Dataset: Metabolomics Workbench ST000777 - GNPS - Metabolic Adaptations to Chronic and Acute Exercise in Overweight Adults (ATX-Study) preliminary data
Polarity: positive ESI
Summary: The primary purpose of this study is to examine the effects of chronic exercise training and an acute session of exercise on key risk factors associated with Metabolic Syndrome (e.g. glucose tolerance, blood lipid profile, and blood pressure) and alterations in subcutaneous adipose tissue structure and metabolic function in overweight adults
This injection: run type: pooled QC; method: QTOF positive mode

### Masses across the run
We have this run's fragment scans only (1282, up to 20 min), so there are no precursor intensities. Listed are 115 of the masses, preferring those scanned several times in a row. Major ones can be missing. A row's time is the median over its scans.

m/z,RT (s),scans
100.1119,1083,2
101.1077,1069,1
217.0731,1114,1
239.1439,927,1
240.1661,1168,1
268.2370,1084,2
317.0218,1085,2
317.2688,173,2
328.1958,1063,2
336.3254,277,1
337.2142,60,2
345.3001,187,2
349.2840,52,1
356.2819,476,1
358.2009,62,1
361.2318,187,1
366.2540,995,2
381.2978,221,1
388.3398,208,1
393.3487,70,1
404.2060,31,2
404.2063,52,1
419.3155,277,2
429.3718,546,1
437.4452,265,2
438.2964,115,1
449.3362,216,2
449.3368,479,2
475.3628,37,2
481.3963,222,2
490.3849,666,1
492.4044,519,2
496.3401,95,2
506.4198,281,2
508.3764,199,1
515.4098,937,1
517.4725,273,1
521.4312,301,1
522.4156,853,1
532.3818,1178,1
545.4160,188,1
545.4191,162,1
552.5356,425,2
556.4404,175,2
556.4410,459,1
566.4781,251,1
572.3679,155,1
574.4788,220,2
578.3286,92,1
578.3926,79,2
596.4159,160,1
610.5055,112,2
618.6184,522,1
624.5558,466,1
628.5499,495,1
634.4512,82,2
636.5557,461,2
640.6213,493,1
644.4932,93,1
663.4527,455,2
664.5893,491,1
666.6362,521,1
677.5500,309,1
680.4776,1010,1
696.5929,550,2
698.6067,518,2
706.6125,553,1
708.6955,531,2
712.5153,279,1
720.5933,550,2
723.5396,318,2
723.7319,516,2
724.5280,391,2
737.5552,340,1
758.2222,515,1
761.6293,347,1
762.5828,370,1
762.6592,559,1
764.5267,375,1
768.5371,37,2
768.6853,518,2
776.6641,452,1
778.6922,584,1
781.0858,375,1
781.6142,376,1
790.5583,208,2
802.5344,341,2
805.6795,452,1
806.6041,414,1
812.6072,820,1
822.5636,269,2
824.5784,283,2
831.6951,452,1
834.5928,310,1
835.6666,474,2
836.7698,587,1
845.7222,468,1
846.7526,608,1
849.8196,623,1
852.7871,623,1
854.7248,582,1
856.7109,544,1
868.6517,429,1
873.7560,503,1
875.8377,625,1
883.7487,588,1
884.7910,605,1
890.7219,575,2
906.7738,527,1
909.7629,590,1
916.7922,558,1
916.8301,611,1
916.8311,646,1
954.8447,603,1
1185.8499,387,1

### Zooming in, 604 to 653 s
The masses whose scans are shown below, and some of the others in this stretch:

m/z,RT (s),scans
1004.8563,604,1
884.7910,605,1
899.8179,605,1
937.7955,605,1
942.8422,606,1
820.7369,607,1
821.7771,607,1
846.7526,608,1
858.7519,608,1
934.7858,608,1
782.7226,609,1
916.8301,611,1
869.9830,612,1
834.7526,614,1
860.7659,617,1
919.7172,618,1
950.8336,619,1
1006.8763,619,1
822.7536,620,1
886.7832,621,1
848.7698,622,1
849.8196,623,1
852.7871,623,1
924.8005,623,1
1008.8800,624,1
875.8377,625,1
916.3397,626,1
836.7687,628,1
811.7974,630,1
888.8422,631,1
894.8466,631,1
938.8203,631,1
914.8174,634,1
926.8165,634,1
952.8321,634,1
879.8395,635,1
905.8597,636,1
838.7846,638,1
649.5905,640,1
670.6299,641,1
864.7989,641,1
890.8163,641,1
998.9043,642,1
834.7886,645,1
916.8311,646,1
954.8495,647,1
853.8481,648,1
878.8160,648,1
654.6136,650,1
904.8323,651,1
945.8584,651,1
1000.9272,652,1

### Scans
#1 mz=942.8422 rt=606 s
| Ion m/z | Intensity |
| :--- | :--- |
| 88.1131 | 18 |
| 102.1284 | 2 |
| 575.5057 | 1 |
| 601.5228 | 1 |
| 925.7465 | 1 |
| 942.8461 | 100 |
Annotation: Low-mass fragments fit 102.1284 C6H16N+, 88.1131 C5H14N+.

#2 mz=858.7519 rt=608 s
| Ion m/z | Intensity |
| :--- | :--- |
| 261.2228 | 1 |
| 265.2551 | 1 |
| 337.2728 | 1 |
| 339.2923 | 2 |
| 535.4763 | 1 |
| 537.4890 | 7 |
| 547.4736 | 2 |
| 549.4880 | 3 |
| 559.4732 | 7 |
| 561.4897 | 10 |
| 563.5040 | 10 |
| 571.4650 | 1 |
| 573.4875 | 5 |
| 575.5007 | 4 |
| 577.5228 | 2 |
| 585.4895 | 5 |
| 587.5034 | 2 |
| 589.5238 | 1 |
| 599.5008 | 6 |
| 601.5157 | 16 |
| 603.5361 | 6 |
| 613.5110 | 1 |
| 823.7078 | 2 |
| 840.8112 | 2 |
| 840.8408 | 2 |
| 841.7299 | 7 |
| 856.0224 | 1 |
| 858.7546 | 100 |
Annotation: Level 3: TG 51:4 | C54H96O6 | [M+NH4]+.
Peak assignments:
- 858.7546 = C54H100NO6+ (precursor)
- 841.7299 = C54H97O6+
- 603.5361 = C39H71O4+
- 589.5238 = C38H69O4+
- 587.5034 = C38H67O4+
- 585.4895 = C38H65O4+
- 577.5228 = C37H69O4+
- 573.4875 = C37H65O4+
- 563.5040 = C36H67O4+
- 561.4897 = C36H65O4+
- 559.4732 = C36H63O4+
- 549.4880 = C35H65O4+
- 547.4736 = C35H63O4+
- 537.4890 = C34H65O4+
- 535.4763 = C34H63O4+
- 339.2923 = C21H39O3+
- 265.2551 = C18H33O+
- 261.2228 = C18H29O+

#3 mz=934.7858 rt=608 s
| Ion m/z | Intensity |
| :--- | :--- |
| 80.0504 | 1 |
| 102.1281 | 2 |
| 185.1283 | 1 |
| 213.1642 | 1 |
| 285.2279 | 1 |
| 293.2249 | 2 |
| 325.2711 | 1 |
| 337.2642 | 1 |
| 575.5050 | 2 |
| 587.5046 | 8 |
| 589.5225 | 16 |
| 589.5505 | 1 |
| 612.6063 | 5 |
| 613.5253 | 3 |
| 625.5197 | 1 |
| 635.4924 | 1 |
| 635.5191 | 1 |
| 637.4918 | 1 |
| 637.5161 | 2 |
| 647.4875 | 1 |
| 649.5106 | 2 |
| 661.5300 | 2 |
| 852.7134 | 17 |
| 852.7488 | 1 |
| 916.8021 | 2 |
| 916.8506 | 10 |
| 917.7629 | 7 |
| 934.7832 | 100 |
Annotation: Neutral losses: NH3 to 917.7629. Low-mass fragments fit 102.1281 C6H16N+.

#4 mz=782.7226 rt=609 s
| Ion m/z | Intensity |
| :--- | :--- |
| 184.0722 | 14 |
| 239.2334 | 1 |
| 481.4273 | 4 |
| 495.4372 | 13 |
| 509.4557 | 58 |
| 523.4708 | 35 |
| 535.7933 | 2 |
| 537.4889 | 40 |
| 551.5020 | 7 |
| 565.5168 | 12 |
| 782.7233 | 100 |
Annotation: Lipid: TG 45:0 (C48H92O6, [M+NH4]+).
Peak assignments:
- 782.7233 = C48H96NO6+ (precursor)
- 537.4889 = C34H65O4+
- 481.4273 = C30H57O4+

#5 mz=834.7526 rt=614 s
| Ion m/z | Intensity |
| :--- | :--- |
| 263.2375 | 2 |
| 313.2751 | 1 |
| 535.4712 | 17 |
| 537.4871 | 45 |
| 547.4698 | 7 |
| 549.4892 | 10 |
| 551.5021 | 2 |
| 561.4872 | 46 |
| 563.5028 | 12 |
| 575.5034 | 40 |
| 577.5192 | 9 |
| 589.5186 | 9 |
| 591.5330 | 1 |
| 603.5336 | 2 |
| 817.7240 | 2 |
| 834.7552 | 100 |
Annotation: triacylglycerol; TG 49:2; C52H96O6; [M+NH4]+.
Peak assignments:
- 834.7552 = C52H100NO6+ (precursor)
- 589.5186 = C38H69O4+
- 577.5192 = C37H69O4+
- 575.5034 = C37H67O4+
- 561.4872 = C36H65O4+
- 549.4892 = C35H65O4+

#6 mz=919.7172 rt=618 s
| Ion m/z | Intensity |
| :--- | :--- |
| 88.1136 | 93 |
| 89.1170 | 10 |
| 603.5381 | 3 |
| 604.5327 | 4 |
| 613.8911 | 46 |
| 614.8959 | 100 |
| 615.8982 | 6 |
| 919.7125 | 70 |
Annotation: Best ion formula, uncertain: C57H100KO6+. This ion alone may not settle the call.

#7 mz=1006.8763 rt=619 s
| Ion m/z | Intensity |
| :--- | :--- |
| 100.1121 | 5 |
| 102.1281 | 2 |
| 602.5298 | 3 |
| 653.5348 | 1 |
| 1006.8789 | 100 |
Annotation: Best ion formula, uncertain: C65H116NO6+. (p = 0.84).
Peak assignments:
- 1006.8789 = C65H116NO6+ (precursor)
- 102.1281 = C6H16N+
- 100.1121 = C6H14N+

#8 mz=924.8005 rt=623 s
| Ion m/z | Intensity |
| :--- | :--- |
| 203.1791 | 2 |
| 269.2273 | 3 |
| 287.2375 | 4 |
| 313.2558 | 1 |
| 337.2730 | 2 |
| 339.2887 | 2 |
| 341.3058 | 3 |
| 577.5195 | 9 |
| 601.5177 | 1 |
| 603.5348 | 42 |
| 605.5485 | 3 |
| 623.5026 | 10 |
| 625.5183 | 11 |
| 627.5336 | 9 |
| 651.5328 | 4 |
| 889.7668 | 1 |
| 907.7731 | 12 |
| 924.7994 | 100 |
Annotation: Best ion formula, uncertain: C57H107NNaO6+. This ion alone may not settle the call. (p = 0.79).
Peak assignments:
- 924.7994 = C57H107NNaO6+ (precursor)
- 907.7731 = C57H104NaO6+
- 651.5328 = C41H72NaO4+
- 627.5336 = C39H72NaO4+
- 625.5183 = C39H70NaO4+
- 623.5026 = C39H68NaO4+
- 605.5485 = C37H74NaO4+
- 341.3058 = C21H41O3+
- 339.2887 = C19H40NaO3+
- 337.2730 = C19H38NaO3+
- 269.2273 = C20H29+

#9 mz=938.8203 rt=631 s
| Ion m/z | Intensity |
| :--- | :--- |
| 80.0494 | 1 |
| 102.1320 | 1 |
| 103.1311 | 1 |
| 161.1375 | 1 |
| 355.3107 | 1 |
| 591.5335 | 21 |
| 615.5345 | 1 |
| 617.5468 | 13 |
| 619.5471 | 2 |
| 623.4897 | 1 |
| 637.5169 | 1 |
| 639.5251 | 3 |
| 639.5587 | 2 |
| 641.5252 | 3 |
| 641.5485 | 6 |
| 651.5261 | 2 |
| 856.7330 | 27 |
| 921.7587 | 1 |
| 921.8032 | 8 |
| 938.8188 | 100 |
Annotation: Best ion formula, uncertain: C60H108NO6+. This scan alone may not settle the call.

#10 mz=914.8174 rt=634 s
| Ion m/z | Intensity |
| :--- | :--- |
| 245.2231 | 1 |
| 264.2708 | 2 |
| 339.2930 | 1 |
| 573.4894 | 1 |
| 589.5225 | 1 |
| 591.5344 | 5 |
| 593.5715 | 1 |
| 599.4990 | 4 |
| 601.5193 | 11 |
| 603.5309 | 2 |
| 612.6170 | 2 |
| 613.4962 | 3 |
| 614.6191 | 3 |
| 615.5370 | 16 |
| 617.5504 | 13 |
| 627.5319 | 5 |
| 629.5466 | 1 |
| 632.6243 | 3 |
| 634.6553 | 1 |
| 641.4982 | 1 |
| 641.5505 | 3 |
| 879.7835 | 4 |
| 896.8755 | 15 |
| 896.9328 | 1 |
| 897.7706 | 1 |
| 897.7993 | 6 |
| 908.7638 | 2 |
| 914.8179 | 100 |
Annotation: triacylglycerol; TG 55:4; C58H104O6; [M+NH4]+.
Peak assignments:
- 914.8179 = C58H108NO6+ (precursor)
- 897.7993 = C58H105O6+
- 879.7835 = C58H103O5+
- 641.5505 = C42H73O4+
- 634.6553 = C42H84NO2+
- 617.5504 = C40H73O4+
- 615.5370 = C40H71O4+
- 601.5193 = C39H69O4+
- 593.5715 = C42H73O+
- 591.5344 = C38H71O4+
- 589.5225 = C38H69O4+
- 573.4894 = C37H65O4+
- 264.2708 = C18H34N+

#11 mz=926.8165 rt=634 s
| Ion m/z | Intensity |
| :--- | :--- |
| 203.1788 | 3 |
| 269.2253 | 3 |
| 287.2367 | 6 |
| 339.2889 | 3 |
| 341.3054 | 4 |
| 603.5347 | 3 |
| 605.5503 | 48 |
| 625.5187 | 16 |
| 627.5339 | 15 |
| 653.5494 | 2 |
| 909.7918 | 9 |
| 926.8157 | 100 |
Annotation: triacylglycerol; TG 56:5; C59H104O6; [M+NH4]+.
Peak assignments:
- 926.8157 = C59H108NO6+ (precursor)
- 909.7918 = C59H105O6+
- 625.5187 = C41H69O4+
- 605.5503 = C39H73O4+
- 603.5347 = C39H71O4+
- 341.3054 = C21H41O3+
- 287.2367 = C20H31O+

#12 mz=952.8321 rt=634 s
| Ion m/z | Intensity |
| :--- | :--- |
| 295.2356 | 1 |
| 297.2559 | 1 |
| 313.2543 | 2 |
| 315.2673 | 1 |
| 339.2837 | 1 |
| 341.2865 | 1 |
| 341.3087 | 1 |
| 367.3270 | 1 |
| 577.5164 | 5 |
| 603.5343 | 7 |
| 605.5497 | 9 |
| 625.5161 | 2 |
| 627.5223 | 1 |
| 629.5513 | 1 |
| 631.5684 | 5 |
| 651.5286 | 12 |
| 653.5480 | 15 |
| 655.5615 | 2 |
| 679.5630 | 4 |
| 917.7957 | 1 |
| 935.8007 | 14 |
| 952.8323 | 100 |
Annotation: Composition C61H110NO6+; not identified further.

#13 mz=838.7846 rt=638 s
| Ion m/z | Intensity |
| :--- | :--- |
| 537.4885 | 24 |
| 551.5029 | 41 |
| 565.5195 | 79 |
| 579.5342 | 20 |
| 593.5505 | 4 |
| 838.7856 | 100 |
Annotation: [M+NH4]+ of TG 49:0, C52H100O6 (rule-based lipid annotation).
Peak assignments:
- 838.7856 = C52H104NO6+ (precursor)
- 593.5505 = C38H73O4+
- 579.5342 = C37H71O4+
- 565.5195 = C36H69O4+
- 551.5029 = C35H67O4+
- 537.4885 = C34H65O4+

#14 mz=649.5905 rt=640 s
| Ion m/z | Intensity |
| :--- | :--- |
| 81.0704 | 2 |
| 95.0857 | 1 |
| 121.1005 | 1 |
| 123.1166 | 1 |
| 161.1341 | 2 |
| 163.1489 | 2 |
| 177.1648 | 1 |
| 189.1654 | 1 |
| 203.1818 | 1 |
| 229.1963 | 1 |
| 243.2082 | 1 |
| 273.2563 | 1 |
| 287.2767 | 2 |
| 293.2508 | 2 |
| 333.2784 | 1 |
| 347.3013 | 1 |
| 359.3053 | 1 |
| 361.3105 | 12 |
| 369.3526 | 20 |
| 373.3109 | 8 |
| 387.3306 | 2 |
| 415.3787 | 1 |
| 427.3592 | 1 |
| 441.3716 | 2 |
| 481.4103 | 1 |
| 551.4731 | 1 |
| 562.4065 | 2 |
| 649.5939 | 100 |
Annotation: Tentatively the lipid CE 18:2 (C45H76O2, [M+H]+). (p = 0.54).
Peak assignments:
- 649.5939 = C45H77O2+ (precursor)
- 427.3592 = C29H47O2+
- 373.3109 = C25H41O2+
- 369.3526 = C27H45+
- 361.3105 = C24H41O2+
- 229.1963 = C17H25+
- 189.1654 = C14H21+
- 177.1648 = C13H21+
- 163.1489 = C12H19+
- 161.1341 = C12H17+
- 123.1166 = C9H15+
- 95.0857 = C7H11+
- 81.0704 = C6H9+

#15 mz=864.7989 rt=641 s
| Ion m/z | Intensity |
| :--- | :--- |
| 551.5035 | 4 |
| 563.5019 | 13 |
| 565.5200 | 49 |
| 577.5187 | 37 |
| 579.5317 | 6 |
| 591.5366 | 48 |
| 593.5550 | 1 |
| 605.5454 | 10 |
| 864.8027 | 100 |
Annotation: Lipid: TG 51:1 (C54H102O6, [M+NH4]+).
Peak assignments:
- 864.8027 = C54H106NO6+ (precursor)
- 591.5366 = C38H71O4+
- 577.5187 = C37H69O4+
- 565.5200 = C36H69O4+
- 551.5035 = C35H67O4+

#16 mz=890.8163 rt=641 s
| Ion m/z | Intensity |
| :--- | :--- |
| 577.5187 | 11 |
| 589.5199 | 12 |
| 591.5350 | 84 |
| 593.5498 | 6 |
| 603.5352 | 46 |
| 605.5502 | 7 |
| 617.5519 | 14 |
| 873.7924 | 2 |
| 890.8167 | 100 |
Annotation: [M+NH4]+ of TG 53:2, C56H104O6 (rule-based lipid annotation).
Peak assignments:
- 890.8167 = C56H108NO6+ (precursor)
- 617.5519 = C40H73O4+
- 605.5502 = C39H73O4+
- 603.5352 = C39H71O4+
- 593.5498 = C38H73O4+
- 591.5350 = C38H71O4+
- 589.5199 = C38H69O4+
- 577.5187 = C37H69O4+

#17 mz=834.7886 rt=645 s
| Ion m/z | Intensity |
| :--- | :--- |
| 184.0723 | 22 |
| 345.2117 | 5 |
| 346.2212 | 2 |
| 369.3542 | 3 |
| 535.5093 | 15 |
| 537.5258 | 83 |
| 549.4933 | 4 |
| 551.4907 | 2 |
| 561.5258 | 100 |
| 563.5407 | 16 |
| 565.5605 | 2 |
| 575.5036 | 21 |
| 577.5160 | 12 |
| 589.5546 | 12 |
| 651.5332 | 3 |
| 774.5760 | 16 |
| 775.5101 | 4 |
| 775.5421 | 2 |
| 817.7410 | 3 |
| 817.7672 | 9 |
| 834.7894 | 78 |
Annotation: Likely formula C53H100O5 ([M+NH4]+, ion C53H104NO5+). (p = 0.98).
Peak assignments:
- 834.7894 = C53H104NO5+ (precursor)
- 817.7672 = C53H101O5+
- 563.5407 = C37H71O3+
- 561.5258 = C37H69O3+
- 549.4933 = C35H65O4+
- 537.5258 = C35H69O3+
- 535.5093 = C35H67O3+

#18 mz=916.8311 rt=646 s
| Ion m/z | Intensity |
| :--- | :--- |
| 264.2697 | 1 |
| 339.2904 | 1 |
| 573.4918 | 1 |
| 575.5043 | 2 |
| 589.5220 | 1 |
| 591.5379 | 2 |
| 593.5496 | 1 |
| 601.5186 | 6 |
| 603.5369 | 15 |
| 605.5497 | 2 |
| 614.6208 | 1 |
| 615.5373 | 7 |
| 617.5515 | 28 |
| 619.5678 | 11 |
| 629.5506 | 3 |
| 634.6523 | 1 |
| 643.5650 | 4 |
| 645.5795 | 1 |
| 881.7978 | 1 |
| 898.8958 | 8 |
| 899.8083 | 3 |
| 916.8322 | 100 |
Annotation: Level 3: TG 55:3 | C58H106O6 | [M+NH4]+.
Peak assignments:
- 916.8322 = C58H110NO6+ (precursor)
- 899.8083 = C58H107O6+
- 629.5506 = C41H73O4+
- 619.5678 = C40H75O4+
- 617.5515 = C40H73O4+
- 615.5373 = C40H71O4+
- 605.5497 = C39H73O4+
- 603.5369 = C39H71O4+
- 601.5186 = C39H69O4+
- 591.5379 = C38H71O4+
- 575.5043 = C37H67O4+
- 264.2697 = C18H34N+

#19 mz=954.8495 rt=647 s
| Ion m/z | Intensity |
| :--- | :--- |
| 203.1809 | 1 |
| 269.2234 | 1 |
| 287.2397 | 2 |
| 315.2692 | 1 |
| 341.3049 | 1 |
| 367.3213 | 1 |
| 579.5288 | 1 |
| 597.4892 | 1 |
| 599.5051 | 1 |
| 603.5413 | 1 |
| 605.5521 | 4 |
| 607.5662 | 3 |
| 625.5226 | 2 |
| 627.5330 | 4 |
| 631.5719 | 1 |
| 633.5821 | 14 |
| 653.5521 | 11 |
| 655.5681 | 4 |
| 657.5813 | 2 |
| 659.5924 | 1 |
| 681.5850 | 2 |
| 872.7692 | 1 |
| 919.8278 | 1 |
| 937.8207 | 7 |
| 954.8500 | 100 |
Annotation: [M+NH4]+ of TG 58:5, C61H108O6 (rule-based lipid annotation).
Peak assignments:
- 954.8500 = C61H112NO6+ (precursor)
- 681.5850 = C45H77O4+
- 657.5813 = C43H77O4+
- 655.5681 = C43H75O4+
- 653.5521 = C43H73O4+
- 633.5821 = C41H77O4+
- 631.5719 = C41H75O4+
- 625.5226 = C41H69O4+
- 607.5662 = C39H75O4+
- 605.5521 = C39H73O4+
- 599.5051 = C39H67O4+
- 597.4892 = C39H65O4+
- 367.3213 = C23H43O3+
- 341.3049 = C21H41O3+
- 315.2692 = C22H35O+
- 287.2397 = C20H31O+
- 203.1809 = C15H23+

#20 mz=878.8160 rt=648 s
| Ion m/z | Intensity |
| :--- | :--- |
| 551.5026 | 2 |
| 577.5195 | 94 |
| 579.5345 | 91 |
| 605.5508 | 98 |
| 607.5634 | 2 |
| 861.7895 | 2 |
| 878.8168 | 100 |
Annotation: Lipid: TG 52:1 (C55H104O6, [M+NH4]+).
Peak assignments:
- 878.8168 = C55H108NO6+ (precursor)
- 605.5508 = C39H73O4+
- 579.5345 = C37H71O4+
- 577.5195 = C37H69O4+

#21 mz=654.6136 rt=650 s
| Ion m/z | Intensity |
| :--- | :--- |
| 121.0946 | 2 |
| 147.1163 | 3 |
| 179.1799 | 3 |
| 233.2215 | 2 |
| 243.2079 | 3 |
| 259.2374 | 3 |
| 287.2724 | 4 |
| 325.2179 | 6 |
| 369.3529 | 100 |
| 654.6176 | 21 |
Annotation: [M+NH4]+ of C44H76O2. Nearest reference: CE 17:1; the fit is partial. The chain is known only by its carbons and double bonds.
Peak assignments:
- 654.6176 = C44H80NO2+ (precursor)
- 369.3529 = C27H45+
- 179.1799 = C13H23+

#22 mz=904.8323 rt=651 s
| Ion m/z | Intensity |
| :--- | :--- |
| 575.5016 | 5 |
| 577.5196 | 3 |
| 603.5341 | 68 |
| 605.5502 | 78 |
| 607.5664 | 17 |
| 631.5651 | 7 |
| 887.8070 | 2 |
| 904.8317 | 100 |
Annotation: [M+NH4]+ of TG 54:2, C57H106O6 (rule-based lipid annotation).
Peak assignments:
- 904.8317 = C57H110NO6+ (precursor)
- 607.5664 = C39H75O4+
- 605.5502 = C39H73O4+

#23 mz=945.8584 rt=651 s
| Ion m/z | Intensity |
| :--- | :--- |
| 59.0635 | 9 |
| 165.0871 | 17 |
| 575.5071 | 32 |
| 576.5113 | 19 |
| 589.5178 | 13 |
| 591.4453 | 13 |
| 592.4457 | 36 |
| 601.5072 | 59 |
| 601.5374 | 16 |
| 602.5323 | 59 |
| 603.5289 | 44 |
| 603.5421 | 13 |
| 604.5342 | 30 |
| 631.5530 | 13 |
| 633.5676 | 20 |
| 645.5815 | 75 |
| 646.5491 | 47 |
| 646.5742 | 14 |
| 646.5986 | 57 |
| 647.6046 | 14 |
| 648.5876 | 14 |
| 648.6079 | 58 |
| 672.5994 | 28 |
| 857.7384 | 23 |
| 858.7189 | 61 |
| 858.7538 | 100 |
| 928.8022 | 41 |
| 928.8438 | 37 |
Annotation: Composition C59H113N2O6+; not identified further. This ion alone may not settle the call. (p = 0.98).
Peak assignments:
- 858.7538 = C54H100NO6+
- 672.5994 = C43H78NO4+
- 646.5986 = C38H80NO6+
- 631.5530 = C40H73NO4+•
- 604.5342 = C38H70NO4+
- 602.5323 = C39H70O4+•
- 601.5072 = C38H67NO4+•
- 589.5178 = C33H69N2O6+
- 575.5071 = C37H67O4+
- 165.0871 = C5H13N2O4+

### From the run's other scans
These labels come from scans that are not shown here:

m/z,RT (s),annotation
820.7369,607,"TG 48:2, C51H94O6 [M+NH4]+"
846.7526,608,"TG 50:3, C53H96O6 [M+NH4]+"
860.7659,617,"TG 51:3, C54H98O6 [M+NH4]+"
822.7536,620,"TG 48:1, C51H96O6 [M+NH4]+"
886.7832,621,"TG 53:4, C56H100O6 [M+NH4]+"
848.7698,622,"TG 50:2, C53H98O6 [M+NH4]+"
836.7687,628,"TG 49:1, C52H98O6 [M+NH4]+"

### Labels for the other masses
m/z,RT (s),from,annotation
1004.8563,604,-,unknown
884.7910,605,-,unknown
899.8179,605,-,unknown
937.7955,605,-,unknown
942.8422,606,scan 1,unknown
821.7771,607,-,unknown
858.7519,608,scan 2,"TG 51:4, C54H96O6 [M+NH4]+"
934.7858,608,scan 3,unknown
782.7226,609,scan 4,"TG 45:0, C48H92O6 [M+NH4]+"
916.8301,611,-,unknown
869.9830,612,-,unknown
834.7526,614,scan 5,"TG 49:2, C52H96O6 [M+NH4]+"
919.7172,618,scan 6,tentatively C57H100KO6+
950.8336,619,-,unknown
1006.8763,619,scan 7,tentatively C65H116NO6+
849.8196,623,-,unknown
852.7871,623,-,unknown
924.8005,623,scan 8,tentatively C57H107NNaO6+
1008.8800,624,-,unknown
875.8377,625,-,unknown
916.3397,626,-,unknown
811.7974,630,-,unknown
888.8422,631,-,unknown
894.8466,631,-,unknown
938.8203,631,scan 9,tentatively C60H108NO6+
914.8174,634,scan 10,"TG 55:4, C58H104O6 [M+NH4]+"
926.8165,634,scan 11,"TG 56:5, C59H104O6 [M+NH4]+"
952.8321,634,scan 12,probably C61H110NO6+
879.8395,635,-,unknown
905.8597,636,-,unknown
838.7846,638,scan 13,"TG 49:0, C52H100O6 [M+NH4]+"
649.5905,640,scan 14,"tentatively CE 18:2, C45H76O2 [M+H]+"
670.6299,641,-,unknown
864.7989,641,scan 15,"TG 51:1, C54H102O6 [M+NH4]+"
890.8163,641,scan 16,"TG 53:2, C56H104O6 [M+NH4]+"
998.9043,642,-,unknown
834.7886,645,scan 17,probably C53H100O5 [M+NH4]+
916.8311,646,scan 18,"TG 55:3, C58H106O6 [M+NH4]+"
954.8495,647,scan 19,"TG 58:5, C61H108O6 [M+NH4]+"
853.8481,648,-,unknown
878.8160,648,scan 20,"TG 52:1, C55H104O6 [M+NH4]+"
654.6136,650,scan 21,"tentatively CE 17:1 or an isomer, C44H76O2 [M+NH4]+"
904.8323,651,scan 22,"TG 54:2, C57H106O6 [M+NH4]+"
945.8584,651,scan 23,probably C59H113N2O6+
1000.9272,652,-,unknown